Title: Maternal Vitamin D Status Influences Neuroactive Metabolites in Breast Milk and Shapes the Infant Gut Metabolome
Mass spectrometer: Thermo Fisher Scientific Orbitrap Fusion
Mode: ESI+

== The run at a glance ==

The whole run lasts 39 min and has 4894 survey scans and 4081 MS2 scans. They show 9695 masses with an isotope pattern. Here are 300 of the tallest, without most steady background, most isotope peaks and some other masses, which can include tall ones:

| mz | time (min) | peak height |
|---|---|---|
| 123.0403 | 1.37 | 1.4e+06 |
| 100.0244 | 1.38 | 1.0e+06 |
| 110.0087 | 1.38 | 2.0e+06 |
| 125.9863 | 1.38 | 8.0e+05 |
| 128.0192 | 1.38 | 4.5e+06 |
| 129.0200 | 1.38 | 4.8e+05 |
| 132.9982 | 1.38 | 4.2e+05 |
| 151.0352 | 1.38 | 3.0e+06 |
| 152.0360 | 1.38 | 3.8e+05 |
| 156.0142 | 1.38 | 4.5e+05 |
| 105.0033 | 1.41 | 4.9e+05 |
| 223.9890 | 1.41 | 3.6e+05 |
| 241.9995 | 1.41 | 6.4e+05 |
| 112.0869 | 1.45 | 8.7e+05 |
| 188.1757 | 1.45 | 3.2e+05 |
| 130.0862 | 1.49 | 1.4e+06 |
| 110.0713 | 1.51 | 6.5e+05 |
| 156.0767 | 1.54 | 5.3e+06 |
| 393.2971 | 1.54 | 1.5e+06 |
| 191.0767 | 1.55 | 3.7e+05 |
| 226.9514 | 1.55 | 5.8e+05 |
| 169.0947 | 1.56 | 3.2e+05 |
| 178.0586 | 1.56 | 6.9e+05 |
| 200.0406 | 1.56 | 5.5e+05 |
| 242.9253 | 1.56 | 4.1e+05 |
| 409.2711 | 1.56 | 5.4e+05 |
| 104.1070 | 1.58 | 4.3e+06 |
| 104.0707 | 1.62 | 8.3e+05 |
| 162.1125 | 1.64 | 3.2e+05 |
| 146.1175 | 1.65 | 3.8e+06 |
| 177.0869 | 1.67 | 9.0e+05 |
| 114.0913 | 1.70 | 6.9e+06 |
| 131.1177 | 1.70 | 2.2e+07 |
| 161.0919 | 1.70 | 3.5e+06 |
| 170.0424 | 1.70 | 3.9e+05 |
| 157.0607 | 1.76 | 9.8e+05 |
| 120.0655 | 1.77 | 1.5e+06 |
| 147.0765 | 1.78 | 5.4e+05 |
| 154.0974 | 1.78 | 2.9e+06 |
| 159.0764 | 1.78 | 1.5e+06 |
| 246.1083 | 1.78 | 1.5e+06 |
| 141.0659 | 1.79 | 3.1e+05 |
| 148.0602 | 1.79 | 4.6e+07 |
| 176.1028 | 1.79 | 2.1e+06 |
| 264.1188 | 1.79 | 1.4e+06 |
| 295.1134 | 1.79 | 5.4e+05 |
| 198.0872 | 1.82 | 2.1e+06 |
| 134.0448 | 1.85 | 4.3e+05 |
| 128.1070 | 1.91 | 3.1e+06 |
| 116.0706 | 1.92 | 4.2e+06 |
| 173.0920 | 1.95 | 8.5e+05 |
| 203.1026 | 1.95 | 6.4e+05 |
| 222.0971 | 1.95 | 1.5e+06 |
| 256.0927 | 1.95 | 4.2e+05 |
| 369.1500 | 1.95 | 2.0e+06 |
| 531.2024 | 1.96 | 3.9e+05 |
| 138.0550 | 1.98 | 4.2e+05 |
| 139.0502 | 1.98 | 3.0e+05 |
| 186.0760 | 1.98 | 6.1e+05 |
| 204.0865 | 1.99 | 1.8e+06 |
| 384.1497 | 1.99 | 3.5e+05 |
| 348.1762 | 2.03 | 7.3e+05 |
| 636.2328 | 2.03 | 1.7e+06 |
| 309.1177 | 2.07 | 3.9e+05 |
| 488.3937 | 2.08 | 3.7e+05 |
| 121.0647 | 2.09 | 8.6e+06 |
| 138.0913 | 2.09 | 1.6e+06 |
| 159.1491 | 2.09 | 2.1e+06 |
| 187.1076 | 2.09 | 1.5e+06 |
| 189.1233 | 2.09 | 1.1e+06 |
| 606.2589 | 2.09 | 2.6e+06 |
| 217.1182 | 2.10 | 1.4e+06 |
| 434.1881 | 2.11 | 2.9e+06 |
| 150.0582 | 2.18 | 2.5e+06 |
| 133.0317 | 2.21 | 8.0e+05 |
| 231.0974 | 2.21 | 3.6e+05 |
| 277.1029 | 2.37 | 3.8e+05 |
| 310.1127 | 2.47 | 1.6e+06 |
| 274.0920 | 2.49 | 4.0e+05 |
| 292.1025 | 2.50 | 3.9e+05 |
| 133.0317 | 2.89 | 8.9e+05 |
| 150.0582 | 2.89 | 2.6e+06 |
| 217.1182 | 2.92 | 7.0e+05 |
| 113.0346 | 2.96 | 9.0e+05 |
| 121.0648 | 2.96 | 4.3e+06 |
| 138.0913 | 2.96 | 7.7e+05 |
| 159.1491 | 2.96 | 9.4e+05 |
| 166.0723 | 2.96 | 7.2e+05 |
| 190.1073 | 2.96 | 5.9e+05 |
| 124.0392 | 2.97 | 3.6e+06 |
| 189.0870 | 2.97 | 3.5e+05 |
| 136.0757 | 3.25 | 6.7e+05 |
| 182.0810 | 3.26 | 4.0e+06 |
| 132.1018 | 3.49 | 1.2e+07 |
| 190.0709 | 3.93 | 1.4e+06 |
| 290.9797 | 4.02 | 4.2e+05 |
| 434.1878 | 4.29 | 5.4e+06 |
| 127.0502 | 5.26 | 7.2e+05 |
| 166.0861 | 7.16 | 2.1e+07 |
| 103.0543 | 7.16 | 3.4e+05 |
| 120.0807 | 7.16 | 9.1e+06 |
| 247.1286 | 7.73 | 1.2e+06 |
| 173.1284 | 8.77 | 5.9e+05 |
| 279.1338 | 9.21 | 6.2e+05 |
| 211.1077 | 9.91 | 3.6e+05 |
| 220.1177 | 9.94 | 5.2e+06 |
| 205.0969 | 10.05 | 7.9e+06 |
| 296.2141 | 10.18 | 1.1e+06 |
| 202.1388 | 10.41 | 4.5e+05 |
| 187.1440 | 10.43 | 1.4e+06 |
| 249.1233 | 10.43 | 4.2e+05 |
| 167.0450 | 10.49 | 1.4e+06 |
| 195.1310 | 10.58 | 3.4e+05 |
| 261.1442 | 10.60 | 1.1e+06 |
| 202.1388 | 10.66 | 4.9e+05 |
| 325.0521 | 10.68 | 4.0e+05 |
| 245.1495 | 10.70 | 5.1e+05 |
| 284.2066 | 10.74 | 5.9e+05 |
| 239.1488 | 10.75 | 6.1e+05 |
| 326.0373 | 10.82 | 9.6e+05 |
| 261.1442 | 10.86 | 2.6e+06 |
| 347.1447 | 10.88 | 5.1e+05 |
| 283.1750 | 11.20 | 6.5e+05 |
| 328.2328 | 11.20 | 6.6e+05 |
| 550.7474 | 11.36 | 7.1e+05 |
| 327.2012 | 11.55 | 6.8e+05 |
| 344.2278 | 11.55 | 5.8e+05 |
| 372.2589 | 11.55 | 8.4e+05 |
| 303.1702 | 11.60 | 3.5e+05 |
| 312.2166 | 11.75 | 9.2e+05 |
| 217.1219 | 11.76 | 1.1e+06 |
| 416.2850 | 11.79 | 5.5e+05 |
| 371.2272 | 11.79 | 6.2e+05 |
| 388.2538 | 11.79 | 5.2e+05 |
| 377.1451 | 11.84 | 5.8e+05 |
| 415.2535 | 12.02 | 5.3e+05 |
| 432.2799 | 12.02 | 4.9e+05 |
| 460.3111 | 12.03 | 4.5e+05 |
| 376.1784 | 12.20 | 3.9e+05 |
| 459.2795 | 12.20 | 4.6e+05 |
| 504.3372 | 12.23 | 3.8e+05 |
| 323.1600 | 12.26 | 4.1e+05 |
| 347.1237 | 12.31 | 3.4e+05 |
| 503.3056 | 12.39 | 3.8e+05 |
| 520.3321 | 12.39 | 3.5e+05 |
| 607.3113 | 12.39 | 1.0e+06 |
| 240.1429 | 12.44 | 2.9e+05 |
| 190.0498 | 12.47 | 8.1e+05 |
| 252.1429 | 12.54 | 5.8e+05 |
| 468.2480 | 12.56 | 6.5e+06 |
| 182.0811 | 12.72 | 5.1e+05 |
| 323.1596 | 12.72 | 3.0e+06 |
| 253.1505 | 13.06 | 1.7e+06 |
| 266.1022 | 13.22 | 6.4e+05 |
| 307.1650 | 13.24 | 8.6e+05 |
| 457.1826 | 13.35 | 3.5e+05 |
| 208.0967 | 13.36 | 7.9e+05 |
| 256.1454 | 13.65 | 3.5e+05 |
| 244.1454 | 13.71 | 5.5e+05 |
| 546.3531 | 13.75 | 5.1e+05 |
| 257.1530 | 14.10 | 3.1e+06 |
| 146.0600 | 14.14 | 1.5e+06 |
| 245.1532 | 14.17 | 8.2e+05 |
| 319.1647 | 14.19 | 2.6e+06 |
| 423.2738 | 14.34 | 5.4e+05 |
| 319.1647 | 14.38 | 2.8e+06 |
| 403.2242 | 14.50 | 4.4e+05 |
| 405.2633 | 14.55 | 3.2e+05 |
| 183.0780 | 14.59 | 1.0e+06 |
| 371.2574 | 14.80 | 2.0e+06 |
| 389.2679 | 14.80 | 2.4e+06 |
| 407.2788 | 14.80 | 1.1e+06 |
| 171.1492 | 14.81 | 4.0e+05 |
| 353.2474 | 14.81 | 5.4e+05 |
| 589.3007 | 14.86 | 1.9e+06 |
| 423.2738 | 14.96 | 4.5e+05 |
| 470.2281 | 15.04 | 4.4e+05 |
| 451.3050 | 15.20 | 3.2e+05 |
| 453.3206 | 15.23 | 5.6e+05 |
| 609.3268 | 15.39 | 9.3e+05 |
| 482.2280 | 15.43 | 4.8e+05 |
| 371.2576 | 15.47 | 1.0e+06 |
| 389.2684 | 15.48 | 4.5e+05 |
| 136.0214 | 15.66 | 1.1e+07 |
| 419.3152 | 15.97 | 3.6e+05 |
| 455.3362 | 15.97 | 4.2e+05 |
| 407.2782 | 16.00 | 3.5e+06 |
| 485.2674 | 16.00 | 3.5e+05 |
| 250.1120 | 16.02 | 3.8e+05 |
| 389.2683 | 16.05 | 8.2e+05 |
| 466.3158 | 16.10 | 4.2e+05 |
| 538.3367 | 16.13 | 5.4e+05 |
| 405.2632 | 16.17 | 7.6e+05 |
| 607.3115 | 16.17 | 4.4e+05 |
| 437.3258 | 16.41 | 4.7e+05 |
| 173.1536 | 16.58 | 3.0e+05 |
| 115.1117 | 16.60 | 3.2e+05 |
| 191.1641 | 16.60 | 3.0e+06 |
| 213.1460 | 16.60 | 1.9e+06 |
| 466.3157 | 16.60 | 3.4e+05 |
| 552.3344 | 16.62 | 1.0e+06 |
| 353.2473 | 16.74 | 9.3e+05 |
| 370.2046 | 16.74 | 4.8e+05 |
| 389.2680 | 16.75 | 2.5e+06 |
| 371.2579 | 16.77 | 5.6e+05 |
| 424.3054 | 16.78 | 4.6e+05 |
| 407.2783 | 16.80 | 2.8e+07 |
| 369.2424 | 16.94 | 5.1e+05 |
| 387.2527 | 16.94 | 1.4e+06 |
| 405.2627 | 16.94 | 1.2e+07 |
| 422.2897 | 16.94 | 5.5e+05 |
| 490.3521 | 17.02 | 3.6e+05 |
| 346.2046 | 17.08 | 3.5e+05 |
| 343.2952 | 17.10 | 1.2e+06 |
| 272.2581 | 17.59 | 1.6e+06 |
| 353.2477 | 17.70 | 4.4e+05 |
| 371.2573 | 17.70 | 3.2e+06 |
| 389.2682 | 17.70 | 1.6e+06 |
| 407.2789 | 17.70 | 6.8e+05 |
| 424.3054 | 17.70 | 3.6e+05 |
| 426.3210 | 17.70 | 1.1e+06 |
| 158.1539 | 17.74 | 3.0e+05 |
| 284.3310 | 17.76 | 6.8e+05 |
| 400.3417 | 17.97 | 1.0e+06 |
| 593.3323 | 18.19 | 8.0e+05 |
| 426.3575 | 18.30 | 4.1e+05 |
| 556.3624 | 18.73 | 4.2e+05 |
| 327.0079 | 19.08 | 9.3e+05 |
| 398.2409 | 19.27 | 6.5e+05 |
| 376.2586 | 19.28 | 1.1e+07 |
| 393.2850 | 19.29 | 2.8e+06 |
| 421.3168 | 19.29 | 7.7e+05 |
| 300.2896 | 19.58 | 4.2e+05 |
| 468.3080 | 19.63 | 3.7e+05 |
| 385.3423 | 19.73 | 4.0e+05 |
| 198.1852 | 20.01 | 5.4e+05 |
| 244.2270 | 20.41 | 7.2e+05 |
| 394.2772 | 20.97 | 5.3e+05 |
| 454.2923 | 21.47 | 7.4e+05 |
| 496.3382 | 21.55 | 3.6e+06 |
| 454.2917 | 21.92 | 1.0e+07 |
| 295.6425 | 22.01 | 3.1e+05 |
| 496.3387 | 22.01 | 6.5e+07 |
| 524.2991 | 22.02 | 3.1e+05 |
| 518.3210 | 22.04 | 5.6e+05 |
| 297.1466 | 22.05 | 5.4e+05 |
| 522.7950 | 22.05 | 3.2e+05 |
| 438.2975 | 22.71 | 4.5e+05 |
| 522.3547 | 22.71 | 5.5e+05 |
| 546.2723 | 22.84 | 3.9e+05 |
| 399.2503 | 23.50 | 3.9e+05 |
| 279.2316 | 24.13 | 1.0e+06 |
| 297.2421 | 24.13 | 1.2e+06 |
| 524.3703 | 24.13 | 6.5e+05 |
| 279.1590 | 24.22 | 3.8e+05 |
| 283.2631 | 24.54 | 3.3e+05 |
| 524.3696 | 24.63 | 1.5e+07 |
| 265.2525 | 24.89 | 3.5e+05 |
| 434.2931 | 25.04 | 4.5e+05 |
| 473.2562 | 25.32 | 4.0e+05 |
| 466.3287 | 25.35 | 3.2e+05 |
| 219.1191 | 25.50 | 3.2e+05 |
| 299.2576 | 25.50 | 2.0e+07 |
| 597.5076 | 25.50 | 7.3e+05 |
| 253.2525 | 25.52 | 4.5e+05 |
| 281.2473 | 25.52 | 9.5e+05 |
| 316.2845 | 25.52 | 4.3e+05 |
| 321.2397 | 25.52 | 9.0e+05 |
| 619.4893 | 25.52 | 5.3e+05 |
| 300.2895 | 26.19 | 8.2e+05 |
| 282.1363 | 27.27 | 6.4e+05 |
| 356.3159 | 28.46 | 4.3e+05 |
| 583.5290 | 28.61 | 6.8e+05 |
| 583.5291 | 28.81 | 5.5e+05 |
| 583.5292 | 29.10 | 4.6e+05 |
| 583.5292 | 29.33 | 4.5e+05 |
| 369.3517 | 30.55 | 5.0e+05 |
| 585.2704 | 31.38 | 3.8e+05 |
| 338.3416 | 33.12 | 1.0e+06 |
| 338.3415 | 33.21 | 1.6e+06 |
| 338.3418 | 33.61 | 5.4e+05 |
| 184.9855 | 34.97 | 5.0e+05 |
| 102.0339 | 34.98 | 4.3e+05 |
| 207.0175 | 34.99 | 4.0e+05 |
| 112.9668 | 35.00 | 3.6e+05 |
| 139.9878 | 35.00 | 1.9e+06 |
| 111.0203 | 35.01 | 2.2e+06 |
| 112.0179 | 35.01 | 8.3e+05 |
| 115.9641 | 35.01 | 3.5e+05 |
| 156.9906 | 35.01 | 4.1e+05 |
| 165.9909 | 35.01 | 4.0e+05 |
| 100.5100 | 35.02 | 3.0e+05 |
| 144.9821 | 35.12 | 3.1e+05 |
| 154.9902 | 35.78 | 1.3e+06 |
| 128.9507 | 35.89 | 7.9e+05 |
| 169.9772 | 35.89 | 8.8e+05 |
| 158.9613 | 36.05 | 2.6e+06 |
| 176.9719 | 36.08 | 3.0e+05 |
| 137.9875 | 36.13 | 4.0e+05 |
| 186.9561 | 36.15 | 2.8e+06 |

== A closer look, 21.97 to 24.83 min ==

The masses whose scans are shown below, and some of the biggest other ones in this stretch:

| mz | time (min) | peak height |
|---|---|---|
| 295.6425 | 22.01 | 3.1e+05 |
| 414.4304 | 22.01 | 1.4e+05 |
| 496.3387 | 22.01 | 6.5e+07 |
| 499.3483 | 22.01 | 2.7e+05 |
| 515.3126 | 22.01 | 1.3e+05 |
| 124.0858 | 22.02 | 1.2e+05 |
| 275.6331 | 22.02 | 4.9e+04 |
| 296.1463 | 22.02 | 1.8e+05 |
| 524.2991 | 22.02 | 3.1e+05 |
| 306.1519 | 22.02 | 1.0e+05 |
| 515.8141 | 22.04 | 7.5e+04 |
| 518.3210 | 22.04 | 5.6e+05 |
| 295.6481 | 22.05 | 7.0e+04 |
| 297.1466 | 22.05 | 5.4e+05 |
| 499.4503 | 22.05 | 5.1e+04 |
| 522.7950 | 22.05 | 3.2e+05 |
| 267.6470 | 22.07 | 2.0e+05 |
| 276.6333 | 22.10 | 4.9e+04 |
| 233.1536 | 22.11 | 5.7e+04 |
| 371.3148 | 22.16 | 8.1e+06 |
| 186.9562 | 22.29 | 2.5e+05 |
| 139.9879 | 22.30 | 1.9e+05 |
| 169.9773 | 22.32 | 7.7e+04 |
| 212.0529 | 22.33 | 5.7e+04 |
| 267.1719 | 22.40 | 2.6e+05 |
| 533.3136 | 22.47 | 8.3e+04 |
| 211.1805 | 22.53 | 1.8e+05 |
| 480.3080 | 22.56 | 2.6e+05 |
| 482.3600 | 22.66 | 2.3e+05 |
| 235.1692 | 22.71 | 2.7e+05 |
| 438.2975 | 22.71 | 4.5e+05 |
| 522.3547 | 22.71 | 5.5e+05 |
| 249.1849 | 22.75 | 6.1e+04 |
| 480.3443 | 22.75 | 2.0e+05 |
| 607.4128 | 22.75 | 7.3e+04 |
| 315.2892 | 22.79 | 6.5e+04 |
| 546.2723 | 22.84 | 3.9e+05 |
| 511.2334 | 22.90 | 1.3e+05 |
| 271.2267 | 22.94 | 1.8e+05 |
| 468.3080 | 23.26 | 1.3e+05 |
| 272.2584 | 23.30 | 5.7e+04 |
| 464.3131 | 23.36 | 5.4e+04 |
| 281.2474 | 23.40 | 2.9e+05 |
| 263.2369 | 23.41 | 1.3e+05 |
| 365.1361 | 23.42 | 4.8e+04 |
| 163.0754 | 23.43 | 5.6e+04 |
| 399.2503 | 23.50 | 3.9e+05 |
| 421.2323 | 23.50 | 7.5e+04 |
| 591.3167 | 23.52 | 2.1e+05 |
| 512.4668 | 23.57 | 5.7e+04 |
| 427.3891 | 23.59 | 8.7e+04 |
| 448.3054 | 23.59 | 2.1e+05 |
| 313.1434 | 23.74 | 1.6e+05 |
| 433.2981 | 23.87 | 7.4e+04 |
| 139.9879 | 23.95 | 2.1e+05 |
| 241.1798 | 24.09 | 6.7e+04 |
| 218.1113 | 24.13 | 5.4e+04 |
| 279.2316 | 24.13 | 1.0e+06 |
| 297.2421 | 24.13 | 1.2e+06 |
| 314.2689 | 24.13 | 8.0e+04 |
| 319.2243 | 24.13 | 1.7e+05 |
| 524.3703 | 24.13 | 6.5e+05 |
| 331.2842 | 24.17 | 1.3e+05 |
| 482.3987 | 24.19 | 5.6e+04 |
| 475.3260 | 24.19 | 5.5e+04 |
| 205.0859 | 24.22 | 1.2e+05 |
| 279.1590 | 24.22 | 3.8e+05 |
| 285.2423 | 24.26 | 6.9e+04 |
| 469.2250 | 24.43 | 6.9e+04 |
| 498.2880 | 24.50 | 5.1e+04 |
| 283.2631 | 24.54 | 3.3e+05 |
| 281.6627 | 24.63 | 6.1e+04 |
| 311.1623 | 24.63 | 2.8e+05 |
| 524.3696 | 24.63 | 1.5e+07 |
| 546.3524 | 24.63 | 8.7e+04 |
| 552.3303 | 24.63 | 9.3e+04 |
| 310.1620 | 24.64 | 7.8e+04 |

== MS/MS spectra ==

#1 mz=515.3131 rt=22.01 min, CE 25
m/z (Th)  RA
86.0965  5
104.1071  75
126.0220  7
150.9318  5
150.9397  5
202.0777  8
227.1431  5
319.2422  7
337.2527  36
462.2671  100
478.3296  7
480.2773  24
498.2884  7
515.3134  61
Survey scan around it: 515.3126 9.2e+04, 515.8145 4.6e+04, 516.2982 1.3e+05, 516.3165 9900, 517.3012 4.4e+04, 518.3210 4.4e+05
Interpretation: Mass differences fit H2O + NH3 to 480.2773. Small ions: 104.1071 C5H14NO+, 86.0965 C5H12N+. Often a marker: 104.1071 (choline); isomers are possible. Candidate ion formulas, none certain: C26H47N2O6S+, score 0.32.

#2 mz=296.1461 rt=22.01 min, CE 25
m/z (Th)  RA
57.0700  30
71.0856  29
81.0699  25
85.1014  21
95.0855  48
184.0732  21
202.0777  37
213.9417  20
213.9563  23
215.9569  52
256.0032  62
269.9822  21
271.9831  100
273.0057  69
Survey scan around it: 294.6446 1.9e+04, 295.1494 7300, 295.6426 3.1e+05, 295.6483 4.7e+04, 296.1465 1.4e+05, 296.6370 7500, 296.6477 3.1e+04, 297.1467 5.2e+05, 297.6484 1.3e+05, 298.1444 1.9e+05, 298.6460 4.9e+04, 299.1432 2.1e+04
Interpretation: Small ions: 95.0855 C7H11+, 85.1014 C6H13+, 81.0699 C6H9+, 71.0856 C5H11+, 57.0700 C4H9+. The spectrum may be mixed.

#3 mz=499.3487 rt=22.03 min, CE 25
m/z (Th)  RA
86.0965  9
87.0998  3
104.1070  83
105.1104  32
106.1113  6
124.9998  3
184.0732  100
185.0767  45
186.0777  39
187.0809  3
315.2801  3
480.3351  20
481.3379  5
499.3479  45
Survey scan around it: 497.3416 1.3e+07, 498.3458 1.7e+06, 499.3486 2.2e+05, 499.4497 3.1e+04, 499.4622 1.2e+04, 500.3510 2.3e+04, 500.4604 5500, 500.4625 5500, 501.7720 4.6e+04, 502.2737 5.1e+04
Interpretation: Small ions: 104.1070 C5H14NO+, 86.0965 C5H12N+. Often a marker: 104.1070 (choline); isomers are possible.

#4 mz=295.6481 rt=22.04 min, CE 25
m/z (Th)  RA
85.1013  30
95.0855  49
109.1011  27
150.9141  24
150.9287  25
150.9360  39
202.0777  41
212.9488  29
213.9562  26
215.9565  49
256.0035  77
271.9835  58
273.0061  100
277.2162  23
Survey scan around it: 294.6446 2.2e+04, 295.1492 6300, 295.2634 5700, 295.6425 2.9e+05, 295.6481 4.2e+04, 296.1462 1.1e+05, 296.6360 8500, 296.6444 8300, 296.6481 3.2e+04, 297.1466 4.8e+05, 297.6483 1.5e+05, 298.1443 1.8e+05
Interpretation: Small ions: 95.0855 C7H11+, 85.1013 C6H13+. The spectrum may be mixed.

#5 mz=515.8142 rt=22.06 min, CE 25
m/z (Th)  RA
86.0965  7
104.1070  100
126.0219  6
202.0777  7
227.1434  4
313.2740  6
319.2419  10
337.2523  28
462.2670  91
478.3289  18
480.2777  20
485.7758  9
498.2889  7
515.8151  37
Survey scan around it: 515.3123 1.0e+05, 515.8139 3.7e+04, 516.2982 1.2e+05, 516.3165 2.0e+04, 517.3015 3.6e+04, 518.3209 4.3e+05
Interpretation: Small ions: 104.1070 C5H14NO+, 86.0965 C5H12N+. Often a marker: 104.1070 (choline); isomers are possible. The spectrum may be mixed.

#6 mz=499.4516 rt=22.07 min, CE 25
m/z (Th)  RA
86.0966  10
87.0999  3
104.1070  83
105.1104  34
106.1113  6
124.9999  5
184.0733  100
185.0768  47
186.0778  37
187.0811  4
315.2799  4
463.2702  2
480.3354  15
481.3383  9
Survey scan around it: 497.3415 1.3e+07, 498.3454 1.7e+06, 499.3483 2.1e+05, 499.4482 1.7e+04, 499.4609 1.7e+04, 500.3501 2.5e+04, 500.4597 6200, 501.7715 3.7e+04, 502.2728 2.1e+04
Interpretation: Small ions: 104.1070 C5H14NO+, 86.0966 C5H12N+. Often a marker: 104.1070 (choline); isomers are possible. The spectrum may be mixed.

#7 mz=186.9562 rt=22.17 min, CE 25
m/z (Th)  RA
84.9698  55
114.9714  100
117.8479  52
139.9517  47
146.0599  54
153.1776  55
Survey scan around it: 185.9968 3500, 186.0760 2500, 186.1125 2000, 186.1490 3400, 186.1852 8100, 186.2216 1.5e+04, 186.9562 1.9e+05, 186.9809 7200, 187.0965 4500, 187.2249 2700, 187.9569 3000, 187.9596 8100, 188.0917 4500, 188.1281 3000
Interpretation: Likely inorganic or metal-containing ion.

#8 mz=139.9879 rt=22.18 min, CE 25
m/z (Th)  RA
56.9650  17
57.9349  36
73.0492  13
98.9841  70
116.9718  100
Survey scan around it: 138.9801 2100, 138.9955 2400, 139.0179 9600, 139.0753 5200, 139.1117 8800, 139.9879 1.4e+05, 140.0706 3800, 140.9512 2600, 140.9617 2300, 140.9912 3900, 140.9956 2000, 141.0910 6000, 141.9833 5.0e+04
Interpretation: Likely inorganic or metal-containing ion.

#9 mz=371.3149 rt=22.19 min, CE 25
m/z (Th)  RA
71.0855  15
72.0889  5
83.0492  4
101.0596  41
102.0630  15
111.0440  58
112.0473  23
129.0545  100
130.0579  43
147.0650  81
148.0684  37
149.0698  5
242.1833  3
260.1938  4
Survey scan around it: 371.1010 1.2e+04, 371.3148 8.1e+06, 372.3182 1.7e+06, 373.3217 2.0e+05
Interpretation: [M+H]+ of C22H42O4; best candidate, uncertain: Di(2-ethylhexyl) adipate, CCCCC(CC)COC(=O)CCCCC(=O)OCC(CC)CCCC. Likely class: Fatty Acyls.
Peaks: 71.0855 C5H11+; 101.0596 C5H9O2+; 111.0440 C6H7O2+; 129.0545 C6H9O3+; 147.0650 C6H11O4+
Candidates for C22H42O4 [M+H]+, with the chance of each: 69% Di(2-ethylhexyl) adipate, CCCCC(CC)COC(=O)CCCCC(=O)OCC(CC)CCCC; 31% none of these

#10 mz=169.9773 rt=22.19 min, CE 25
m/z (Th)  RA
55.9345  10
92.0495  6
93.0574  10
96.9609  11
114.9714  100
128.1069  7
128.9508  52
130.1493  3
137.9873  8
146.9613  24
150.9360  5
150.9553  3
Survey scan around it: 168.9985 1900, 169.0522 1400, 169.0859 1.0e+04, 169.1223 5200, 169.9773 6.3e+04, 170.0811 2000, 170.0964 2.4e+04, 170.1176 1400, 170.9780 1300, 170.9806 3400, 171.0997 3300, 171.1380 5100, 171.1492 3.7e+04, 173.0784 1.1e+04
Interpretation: Likely inorganic or metal-containing ion.

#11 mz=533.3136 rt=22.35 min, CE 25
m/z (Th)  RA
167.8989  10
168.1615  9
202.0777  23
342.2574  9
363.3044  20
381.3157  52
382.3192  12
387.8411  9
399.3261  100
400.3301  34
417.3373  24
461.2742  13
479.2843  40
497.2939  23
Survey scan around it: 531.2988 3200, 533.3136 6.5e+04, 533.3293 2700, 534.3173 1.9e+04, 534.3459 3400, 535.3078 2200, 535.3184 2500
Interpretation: Composition C27H49O8S+; not identified further.

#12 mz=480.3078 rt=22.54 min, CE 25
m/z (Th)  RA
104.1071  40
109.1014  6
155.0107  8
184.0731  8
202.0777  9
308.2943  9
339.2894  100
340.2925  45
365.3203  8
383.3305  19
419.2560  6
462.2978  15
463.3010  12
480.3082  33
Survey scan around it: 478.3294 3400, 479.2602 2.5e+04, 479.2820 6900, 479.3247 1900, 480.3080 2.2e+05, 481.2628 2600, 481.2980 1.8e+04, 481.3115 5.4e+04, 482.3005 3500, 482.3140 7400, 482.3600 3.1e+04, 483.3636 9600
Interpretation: Composition C23H47NO7P+; not identified further. Likely class: Glycerophospholipids.
Peaks: 104.1071 C5H14NO+; 109.1014 C8H13+; 155.0107 C3H8O5P+; 184.0731 C5H15NO4P+; 308.2943 C20H38NO+; 339.2894 C21H39O3+; 419.2560 C21H40O6P+; 462.2978 C23H45NO6P+; 480.3082 precursor

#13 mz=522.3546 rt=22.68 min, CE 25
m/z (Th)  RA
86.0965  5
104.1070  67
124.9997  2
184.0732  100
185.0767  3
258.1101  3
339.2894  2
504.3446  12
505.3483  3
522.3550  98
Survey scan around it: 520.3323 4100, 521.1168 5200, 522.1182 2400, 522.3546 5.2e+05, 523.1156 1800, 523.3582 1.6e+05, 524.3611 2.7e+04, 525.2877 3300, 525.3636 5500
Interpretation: Lipid: LPC 18:1 (C26H52NO7P, [M+H]+).
Peaks: 86.0965 C5H12N+; 104.1070 C5H14NO+; 184.0732 C5H15NO4P+; 504.3446 C26H51NO6P+; 522.3550 precursor

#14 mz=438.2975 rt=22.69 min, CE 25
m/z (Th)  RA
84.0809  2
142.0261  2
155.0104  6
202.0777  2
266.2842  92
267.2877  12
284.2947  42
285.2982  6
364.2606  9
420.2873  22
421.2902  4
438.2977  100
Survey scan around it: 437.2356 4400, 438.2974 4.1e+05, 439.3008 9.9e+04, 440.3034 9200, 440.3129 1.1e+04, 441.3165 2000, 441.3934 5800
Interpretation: Lipid LPE O-16:1 (C21H44NO6P, [M+H]+), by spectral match. (ether lysophosphatidylethanolamine).
Peaks: 84.0809 C5H10N+; 142.0261 C2H9NO4P+; 155.0104 C3H8O5P+; 266.2842 C18H36N+; 284.2947 C18H38NO+; 364.2606 C18H39NO4P+; 420.2873 C21H43NO5P+; 438.2977 precursor

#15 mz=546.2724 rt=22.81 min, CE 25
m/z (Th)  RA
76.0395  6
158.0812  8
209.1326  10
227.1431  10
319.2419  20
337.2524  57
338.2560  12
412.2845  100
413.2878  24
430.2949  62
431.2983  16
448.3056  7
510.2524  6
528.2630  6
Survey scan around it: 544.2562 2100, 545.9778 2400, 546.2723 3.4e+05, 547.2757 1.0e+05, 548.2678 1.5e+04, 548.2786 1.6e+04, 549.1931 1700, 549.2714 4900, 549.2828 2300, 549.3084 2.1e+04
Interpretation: Composition C26H44NO9S+; not identified further.

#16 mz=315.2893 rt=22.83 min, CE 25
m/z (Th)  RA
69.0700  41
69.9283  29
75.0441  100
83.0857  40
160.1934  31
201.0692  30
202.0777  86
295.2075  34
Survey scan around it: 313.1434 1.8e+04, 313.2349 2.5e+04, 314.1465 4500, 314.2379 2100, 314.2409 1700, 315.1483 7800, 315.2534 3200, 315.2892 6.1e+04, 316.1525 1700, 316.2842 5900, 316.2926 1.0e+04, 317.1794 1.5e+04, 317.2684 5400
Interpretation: Tentative composition C19H39O3+.

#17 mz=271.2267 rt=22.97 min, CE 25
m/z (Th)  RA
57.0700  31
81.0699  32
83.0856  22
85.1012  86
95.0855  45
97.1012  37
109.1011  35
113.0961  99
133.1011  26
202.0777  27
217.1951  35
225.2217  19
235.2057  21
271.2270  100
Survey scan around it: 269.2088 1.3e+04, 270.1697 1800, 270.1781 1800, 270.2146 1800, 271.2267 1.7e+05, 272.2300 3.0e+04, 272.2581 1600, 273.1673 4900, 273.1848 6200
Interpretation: Likely formula C16H30O3 ([M+H]+, ion C16H31O3+).
Peaks: 57.0700 C4H9+; 81.0699 C6H9+; 83.0856 C6H11+; 85.1012 C6H13+; 95.0855 C7H11+; 97.1012 C7H13+; 109.1011 C8H13+; 113.0961 C7H13O+; 133.1011 C10H13+; 217.1951 C16H25+; 225.2217 C15H29O+; 235.2057 C16H27O+; 271.2270 precursor

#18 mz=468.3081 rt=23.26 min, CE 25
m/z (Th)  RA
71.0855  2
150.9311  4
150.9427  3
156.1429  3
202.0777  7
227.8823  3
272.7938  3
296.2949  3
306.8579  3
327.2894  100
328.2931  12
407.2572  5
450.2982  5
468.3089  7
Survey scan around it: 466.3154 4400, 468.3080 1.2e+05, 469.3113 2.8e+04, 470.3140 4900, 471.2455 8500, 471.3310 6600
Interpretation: Fragments are those of a lysophosphatidylethanolamine. Mass fits LPE 17:0, C22H46NO7P, as [M+H]+.
Peaks: 327.2894 C20H39O3+; 450.2982 C22H45NO6P+; 468.3089 precursor

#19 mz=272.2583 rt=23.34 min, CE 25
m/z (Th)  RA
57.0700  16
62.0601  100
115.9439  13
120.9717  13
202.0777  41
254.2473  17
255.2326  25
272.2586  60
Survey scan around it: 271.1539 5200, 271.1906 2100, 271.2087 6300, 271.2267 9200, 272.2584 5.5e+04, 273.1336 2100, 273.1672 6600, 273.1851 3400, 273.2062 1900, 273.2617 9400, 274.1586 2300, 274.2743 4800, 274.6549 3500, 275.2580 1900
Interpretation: Fragments are those of a N-acylethanolamine. Mass fits NAE 14:0, C16H33NO2, as [M+H]+.
Peaks: 57.0700 C4H9+; 62.0601 C2H8NO+; 254.2473 C16H32NO+; 255.2326 C16H31O2+; 272.2586 precursor

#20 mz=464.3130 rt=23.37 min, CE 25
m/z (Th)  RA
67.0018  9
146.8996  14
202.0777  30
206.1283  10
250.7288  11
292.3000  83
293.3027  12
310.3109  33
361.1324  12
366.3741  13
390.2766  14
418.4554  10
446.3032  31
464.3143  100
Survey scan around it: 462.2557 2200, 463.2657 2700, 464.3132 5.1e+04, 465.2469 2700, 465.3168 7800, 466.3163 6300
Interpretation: Probably LPE O-18:2, C23H46NO6P, as [M+H]+.
Peaks: 292.3000 C20H38N+; 310.3109 C20H40NO+; 390.2766 C20H41NO4P+; 446.3032 C23H45NO5P+; 464.3143 precursor

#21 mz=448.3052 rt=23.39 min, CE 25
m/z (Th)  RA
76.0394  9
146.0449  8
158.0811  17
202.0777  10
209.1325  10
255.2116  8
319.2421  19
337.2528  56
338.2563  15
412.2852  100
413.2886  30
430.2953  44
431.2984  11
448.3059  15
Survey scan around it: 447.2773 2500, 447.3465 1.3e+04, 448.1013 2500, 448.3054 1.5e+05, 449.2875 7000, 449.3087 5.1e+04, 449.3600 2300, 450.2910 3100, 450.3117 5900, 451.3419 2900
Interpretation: Composition C26H42NO5+; not identified further. Likely class: Steroids and steroid derivatives.
Peaks: 76.0394 C2H6NO2+; 146.0449 C5H8NO4+; 158.0811 C7H12NO3+; 209.1325 C16H17+; 255.2116 C19H27+; 319.2421 C24H31+; 337.2528 C24H33O+; 412.2852 C26H38NO3+; 430.2953 C26H40NO4+; 448.3059 precursor

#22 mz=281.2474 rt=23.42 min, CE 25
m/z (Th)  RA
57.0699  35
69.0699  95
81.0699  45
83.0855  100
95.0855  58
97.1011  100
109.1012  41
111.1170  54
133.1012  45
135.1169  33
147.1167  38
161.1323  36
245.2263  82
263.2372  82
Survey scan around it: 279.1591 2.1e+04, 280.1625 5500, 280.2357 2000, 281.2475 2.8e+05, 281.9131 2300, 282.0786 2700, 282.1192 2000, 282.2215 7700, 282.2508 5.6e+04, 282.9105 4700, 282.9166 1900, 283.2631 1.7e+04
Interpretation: Composition C18H33O2+; not identified further. Likely class: Fatty Acyls.
Peaks: 57.0699 C4H9+; 69.0699 C5H9+; 81.0699 C6H9+; 83.0855 C6H11+; 95.0855 C7H11+; 97.1011 C7H13+; 109.1012 C8H13+; 111.1170 C8H15+; 133.1012 C10H13+; 135.1169 C10H15+; 147.1167 C11H15+; 245.2263 C18H29+; 263.2372 C18H31O+

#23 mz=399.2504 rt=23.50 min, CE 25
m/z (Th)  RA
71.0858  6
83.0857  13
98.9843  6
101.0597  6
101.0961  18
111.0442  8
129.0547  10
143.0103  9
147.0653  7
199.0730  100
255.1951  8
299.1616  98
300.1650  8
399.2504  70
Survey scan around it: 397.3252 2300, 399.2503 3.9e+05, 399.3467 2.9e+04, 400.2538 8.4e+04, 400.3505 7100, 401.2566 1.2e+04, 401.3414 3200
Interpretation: Tri(butoxyethyl)phosphate, C18H39O7P, [M+H]+, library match (level 2). SMILES C(COCCCC)OP(=O)(OCCOCCCC)OCCOCCCC. Belongs to Organic acids and derivatives > Organic phosphoric acids and derivatives.
Peaks: 83.0857 C6H11+; 98.9843 H4O4P+; 101.0961 C6H13O+ from *CCOCCCC; 143.0103 C2H8O5P+; 199.0730 C6H16O5P+; 299.1616 C12H28O6P+ from *OP(=O)(OCCOCCCC)OCCOCCCC; 399.2504 precursor

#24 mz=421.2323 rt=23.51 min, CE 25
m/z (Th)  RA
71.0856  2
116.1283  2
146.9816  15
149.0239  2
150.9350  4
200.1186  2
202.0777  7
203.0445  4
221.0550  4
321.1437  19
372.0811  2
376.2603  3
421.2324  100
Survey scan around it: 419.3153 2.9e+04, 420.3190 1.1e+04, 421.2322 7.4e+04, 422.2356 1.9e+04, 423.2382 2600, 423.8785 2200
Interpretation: Comes out with scan 23, and together they fit one molecule, C18H39O7P, as [M+H]+ there and [M+Na]+ here. [M+Na]+ of C18H39O7P. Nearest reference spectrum Tri(butoxyethyl)phosphate, CCCCOCCOP(=O)(OCCOCCCC)OCCOCCCC; the fit is partial, so an isomer is as likely. Class: Organic acids and derivatives / Organic phosphoric acids and derivatives.
Peaks: 146.9816 C2H5NaO4P+; 203.0445 C6H13NaO4P+; 221.0550 C6H15NaO5P+; 321.1437 C12H27NaO6P+; 421.2324 precursor

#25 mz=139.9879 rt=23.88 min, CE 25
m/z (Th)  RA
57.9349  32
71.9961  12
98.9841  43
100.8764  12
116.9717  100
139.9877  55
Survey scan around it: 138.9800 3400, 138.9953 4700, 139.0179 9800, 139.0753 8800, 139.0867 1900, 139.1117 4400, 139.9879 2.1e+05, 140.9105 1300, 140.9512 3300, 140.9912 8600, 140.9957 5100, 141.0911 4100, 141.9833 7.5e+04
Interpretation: Likely inorganic or metal-containing ion.

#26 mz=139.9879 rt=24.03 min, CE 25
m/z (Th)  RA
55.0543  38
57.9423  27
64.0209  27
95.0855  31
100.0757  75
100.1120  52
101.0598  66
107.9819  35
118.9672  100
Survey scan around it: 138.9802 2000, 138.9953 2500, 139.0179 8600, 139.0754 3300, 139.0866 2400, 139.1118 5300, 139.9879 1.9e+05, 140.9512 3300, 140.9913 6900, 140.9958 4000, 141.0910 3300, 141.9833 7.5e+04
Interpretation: Likely inorganic or metal-containing ion. A better scan would help confirm this.

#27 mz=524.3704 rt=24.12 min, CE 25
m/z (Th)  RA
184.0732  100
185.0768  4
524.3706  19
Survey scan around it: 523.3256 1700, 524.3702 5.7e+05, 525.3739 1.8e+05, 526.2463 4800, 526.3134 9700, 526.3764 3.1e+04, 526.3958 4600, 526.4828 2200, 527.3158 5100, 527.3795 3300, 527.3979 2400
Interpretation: Composition C26H55NO7P+; not identified further. Likely class: Glycerophospholipids.
Peaks: 184.0732 C5H15NO4P+; 524.3706 precursor

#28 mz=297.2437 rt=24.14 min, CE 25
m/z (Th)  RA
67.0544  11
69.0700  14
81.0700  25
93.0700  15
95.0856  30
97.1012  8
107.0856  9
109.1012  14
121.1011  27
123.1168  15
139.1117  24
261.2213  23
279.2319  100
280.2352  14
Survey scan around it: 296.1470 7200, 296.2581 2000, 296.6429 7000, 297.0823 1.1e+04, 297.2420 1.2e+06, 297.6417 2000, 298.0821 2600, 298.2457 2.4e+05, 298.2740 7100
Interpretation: Composition C18H33O3+; not identified further.
Peaks: 67.0544 C5H7+; 69.0700 C5H9+; 81.0700 C6H9+; 93.0700 C7H9+; 95.0856 C7H11+; 97.1012 C7H13+; 107.0856 C8H11+; 109.1012 C8H13+; 121.1011 C9H13+; 123.1168 C9H15+; 139.1117 C9H15O+; 261.2213 C18H29O+; 279.2319 C18H31O2+

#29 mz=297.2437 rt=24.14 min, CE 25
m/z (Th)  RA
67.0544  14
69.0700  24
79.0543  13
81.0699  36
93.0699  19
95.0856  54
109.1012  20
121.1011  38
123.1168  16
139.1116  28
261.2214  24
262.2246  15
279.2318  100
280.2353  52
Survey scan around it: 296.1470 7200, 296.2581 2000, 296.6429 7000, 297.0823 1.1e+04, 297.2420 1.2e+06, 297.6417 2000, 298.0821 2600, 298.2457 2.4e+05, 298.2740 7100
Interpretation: Small ions: 139.1116 C9H15O+, 123.1168 C9H15+, 121.1011 C9H13+, 109.1012 C8H13+, 95.0856 C7H11+, 93.0699 C7H9+, 81.0699 C6H9+, 79.0543 C6H7+, 69.0700 C5H9+, 67.0544 C5H7+.

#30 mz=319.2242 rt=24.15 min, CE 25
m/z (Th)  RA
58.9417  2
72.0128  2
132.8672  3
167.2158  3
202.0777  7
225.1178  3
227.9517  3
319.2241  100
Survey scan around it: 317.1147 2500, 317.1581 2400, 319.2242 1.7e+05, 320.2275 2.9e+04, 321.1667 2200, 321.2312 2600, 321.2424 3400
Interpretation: Comes out with scan 28, and the two masses fit one molecule, C18H32O3, as [M+H]+ there and [M+Na]+ here. The ion is then C18H32NaO3+.

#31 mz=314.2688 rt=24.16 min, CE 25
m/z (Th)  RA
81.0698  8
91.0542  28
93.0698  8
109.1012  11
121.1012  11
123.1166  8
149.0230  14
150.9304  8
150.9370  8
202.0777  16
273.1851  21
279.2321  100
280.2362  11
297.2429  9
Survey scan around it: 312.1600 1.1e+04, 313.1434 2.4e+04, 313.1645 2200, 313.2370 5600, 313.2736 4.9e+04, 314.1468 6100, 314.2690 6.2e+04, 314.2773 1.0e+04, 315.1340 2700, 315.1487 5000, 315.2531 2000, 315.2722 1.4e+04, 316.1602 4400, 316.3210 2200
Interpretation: Elutes with scan 28, and together they fit one molecule, C18H32O3, as [M+H]+ there and [M+NH4]+ here. That would make the ion C18H36NO3+.
Peaks: 81.0698 C6H9+; 91.0542 C7H7+; 93.0698 C7H9+; 109.1012 C8H13+; 121.1012 C9H13+; 123.1166 C9H15+; 279.2321 C18H31O2+; 297.2429 C18H33O3+

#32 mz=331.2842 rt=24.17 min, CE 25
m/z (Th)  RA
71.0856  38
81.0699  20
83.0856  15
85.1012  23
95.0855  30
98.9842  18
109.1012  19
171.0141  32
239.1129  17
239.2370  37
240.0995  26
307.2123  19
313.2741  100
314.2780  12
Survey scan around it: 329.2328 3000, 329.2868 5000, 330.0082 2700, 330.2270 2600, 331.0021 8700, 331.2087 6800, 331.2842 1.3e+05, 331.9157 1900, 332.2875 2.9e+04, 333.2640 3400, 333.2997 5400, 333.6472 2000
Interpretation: C19H38O4, [M+H]+: MG 16:0 or an isomer (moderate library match). Ambiguous: Ceratodictyol fits too. (monoacylglycerol).
Peaks: 81.0699 C6H9+; 83.0856 C6H11+; 85.1012 C6H13+; 95.0855 C7H11+; 109.1012 C8H13+; 239.2370 C16H31O+; 313.2741 C19H37O3+

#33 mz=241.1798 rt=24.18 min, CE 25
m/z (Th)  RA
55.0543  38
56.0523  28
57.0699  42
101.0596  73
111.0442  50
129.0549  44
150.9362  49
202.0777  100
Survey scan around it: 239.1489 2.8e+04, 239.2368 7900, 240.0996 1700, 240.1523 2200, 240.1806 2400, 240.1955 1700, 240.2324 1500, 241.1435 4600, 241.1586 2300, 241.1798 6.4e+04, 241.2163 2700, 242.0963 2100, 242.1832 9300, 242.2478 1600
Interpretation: Composition C14H25O3+; not identified further.
Peaks: 55.0543 C4H7+; 57.0699 C4H9+; 101.0596 C5H9O2+; 111.0442 C6H7O2+; 129.0549 C6H9O3+

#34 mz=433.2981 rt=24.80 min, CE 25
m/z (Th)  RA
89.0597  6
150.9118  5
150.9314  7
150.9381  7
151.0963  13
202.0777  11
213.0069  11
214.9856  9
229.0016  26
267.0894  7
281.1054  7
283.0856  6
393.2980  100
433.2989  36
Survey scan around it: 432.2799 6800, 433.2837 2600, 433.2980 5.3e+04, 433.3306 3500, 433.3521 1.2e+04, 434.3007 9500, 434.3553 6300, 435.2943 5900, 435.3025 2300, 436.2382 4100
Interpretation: Small ions: 151.0963 C6H15O4+, 89.0597 C4H9O2+.

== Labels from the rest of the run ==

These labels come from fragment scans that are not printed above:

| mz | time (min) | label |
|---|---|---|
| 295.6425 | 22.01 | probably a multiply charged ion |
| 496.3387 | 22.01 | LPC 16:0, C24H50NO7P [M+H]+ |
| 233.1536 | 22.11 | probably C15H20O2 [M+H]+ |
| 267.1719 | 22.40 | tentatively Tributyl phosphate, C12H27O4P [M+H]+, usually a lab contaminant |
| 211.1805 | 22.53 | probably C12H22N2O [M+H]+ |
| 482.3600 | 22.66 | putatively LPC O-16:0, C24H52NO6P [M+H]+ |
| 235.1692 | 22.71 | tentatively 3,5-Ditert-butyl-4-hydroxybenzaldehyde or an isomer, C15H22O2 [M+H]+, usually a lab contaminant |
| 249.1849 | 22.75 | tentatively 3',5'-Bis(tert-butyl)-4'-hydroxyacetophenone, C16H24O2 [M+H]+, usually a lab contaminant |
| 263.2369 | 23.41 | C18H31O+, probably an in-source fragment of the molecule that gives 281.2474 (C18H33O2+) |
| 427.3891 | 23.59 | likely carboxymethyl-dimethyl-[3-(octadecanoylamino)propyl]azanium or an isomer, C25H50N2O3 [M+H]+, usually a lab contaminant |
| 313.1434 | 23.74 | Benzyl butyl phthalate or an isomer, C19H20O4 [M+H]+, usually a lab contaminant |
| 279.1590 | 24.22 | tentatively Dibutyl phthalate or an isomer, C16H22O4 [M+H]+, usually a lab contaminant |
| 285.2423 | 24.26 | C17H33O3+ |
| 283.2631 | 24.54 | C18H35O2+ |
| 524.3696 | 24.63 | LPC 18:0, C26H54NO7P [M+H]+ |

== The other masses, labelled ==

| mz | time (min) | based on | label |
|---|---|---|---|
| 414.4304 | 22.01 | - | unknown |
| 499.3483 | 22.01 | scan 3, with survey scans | probably an isotope peak of 496.3387 |
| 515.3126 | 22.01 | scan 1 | unknown |
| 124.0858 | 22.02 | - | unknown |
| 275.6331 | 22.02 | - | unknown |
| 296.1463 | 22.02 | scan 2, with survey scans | probably an isotope peak of 295.6425 |
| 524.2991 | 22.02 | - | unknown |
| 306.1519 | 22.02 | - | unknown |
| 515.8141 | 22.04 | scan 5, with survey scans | probably an isotope peak of 515.3126 |
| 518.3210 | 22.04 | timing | probably [M+Na]+ of the molecule that gives 496.3387 (LPC 16:0) |
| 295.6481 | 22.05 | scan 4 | unknown |
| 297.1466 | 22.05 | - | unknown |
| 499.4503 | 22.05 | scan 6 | unknown |
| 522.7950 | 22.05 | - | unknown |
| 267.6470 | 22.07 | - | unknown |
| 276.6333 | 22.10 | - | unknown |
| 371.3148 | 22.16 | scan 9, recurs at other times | tentatively Di(2-ethylhexyl) adipate, C22H42O4 [M+H]+, usually a lab contaminant (perhaps background, or a peak's tail) |
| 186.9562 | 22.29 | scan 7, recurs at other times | probably an inorganic or metal-containing ion (perhaps background, or a peak's tail) |
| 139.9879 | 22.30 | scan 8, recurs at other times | probably an inorganic or metal-containing ion (perhaps background, or a peak's tail) |
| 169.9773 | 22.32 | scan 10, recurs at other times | probably an inorganic or metal-containing ion (perhaps background, or a peak's tail) |
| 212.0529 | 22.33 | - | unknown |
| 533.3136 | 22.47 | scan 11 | probably C27H49O8S+ |
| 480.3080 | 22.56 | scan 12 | C23H47NO7P+ |
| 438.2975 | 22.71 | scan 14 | putatively LPE O-16:1, C21H44NO6P [M+H]+ |
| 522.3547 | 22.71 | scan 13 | LPC 18:1, C26H52NO7P [M+H]+ |
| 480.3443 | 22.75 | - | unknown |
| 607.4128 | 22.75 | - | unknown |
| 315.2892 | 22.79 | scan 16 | tentatively C19H39O3+ |
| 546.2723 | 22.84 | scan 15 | probably C26H44NO9S+ |
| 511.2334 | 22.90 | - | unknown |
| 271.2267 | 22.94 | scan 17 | probably C16H30O3 [M+H]+ |
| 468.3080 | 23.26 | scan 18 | LPE 17:0, C22H46NO7P [M+H]+ |
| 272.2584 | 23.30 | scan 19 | NAE 14:0, C16H33NO2 [M+H]+ |
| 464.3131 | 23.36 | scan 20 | likely LPE O-18:2, C23H46NO6P [M+H]+ |
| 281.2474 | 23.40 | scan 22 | C18H33O2+ |
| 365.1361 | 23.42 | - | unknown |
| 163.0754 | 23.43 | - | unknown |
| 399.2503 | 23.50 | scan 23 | putatively Tri(butoxyethyl)phosphate, C18H39O7P [M+H]+, usually a lab contaminant |
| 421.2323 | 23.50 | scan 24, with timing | probably [M+Na]+ of the molecule that gives 399.2503 (putatively Tri(butoxyethyl)phosphate), usually a lab contaminant |
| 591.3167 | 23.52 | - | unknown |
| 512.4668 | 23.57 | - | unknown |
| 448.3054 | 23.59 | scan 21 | C26H42NO5+ |
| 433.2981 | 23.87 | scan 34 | unknown |
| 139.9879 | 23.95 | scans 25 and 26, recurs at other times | probably an inorganic or metal-containing ion (perhaps background, or a peak's tail) |
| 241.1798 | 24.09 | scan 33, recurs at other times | C14H25O3+ (perhaps background, or a peak's tail) |
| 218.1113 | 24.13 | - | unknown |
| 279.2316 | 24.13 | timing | probably [M+H-H2O]+ of the molecule that gives 297.2421 (C18H32O3) |
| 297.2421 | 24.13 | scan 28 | C18H33O3+, which with 319.2243, 314.2689 and 279.2316 fits [M+H]+ of C18H32O3 |
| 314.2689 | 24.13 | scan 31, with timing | probably [M+NH4]+ of the molecule that gives 297.2421 (C18H32O3) |
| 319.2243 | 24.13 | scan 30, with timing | probably [M+Na]+ of the molecule that gives 297.2421 (C18H32O3) |
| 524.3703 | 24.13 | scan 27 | C26H55NO7P+ |
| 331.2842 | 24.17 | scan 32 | tentatively MG 16:0 or an isomer, C19H38O4 [M+H]+ |
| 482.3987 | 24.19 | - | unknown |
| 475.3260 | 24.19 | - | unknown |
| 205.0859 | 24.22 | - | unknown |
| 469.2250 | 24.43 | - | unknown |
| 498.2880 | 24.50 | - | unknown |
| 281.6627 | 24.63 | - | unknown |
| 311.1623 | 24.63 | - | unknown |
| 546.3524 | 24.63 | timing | probably [M+Na]+ of the molecule that gives 524.3696 (LPC 18:0) |
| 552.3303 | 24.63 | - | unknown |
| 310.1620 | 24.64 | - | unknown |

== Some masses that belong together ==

- At 22.01 min, 2 masses probably come from one molecule, LPC 16:0 (C24H50NO7P): 496.3387 [M+H]+ and 518.3210 [M+Na]+.
- At 23.50 min, 2 masses probably come from one molecule, putatively Tri(butoxyethyl)phosphate (C18H39O7P), usually a lab contaminant: 399.2503 [M+H]+ and 421.2323 [M+Na]+.
- At 24.13 min, 4 masses probably come from one molecule, C18H32O3: 297.2421 [M+H]+, 319.2243 [M+Na]+, 314.2689 [M+NH4]+ and 279.2316 [M+H-H2O]+.
- At 24.63 min, 2 masses probably come from one molecule, LPC 18:0 (C26H54NO7P): 524.3696 [M+H]+ and 546.3524 [M+Na]+.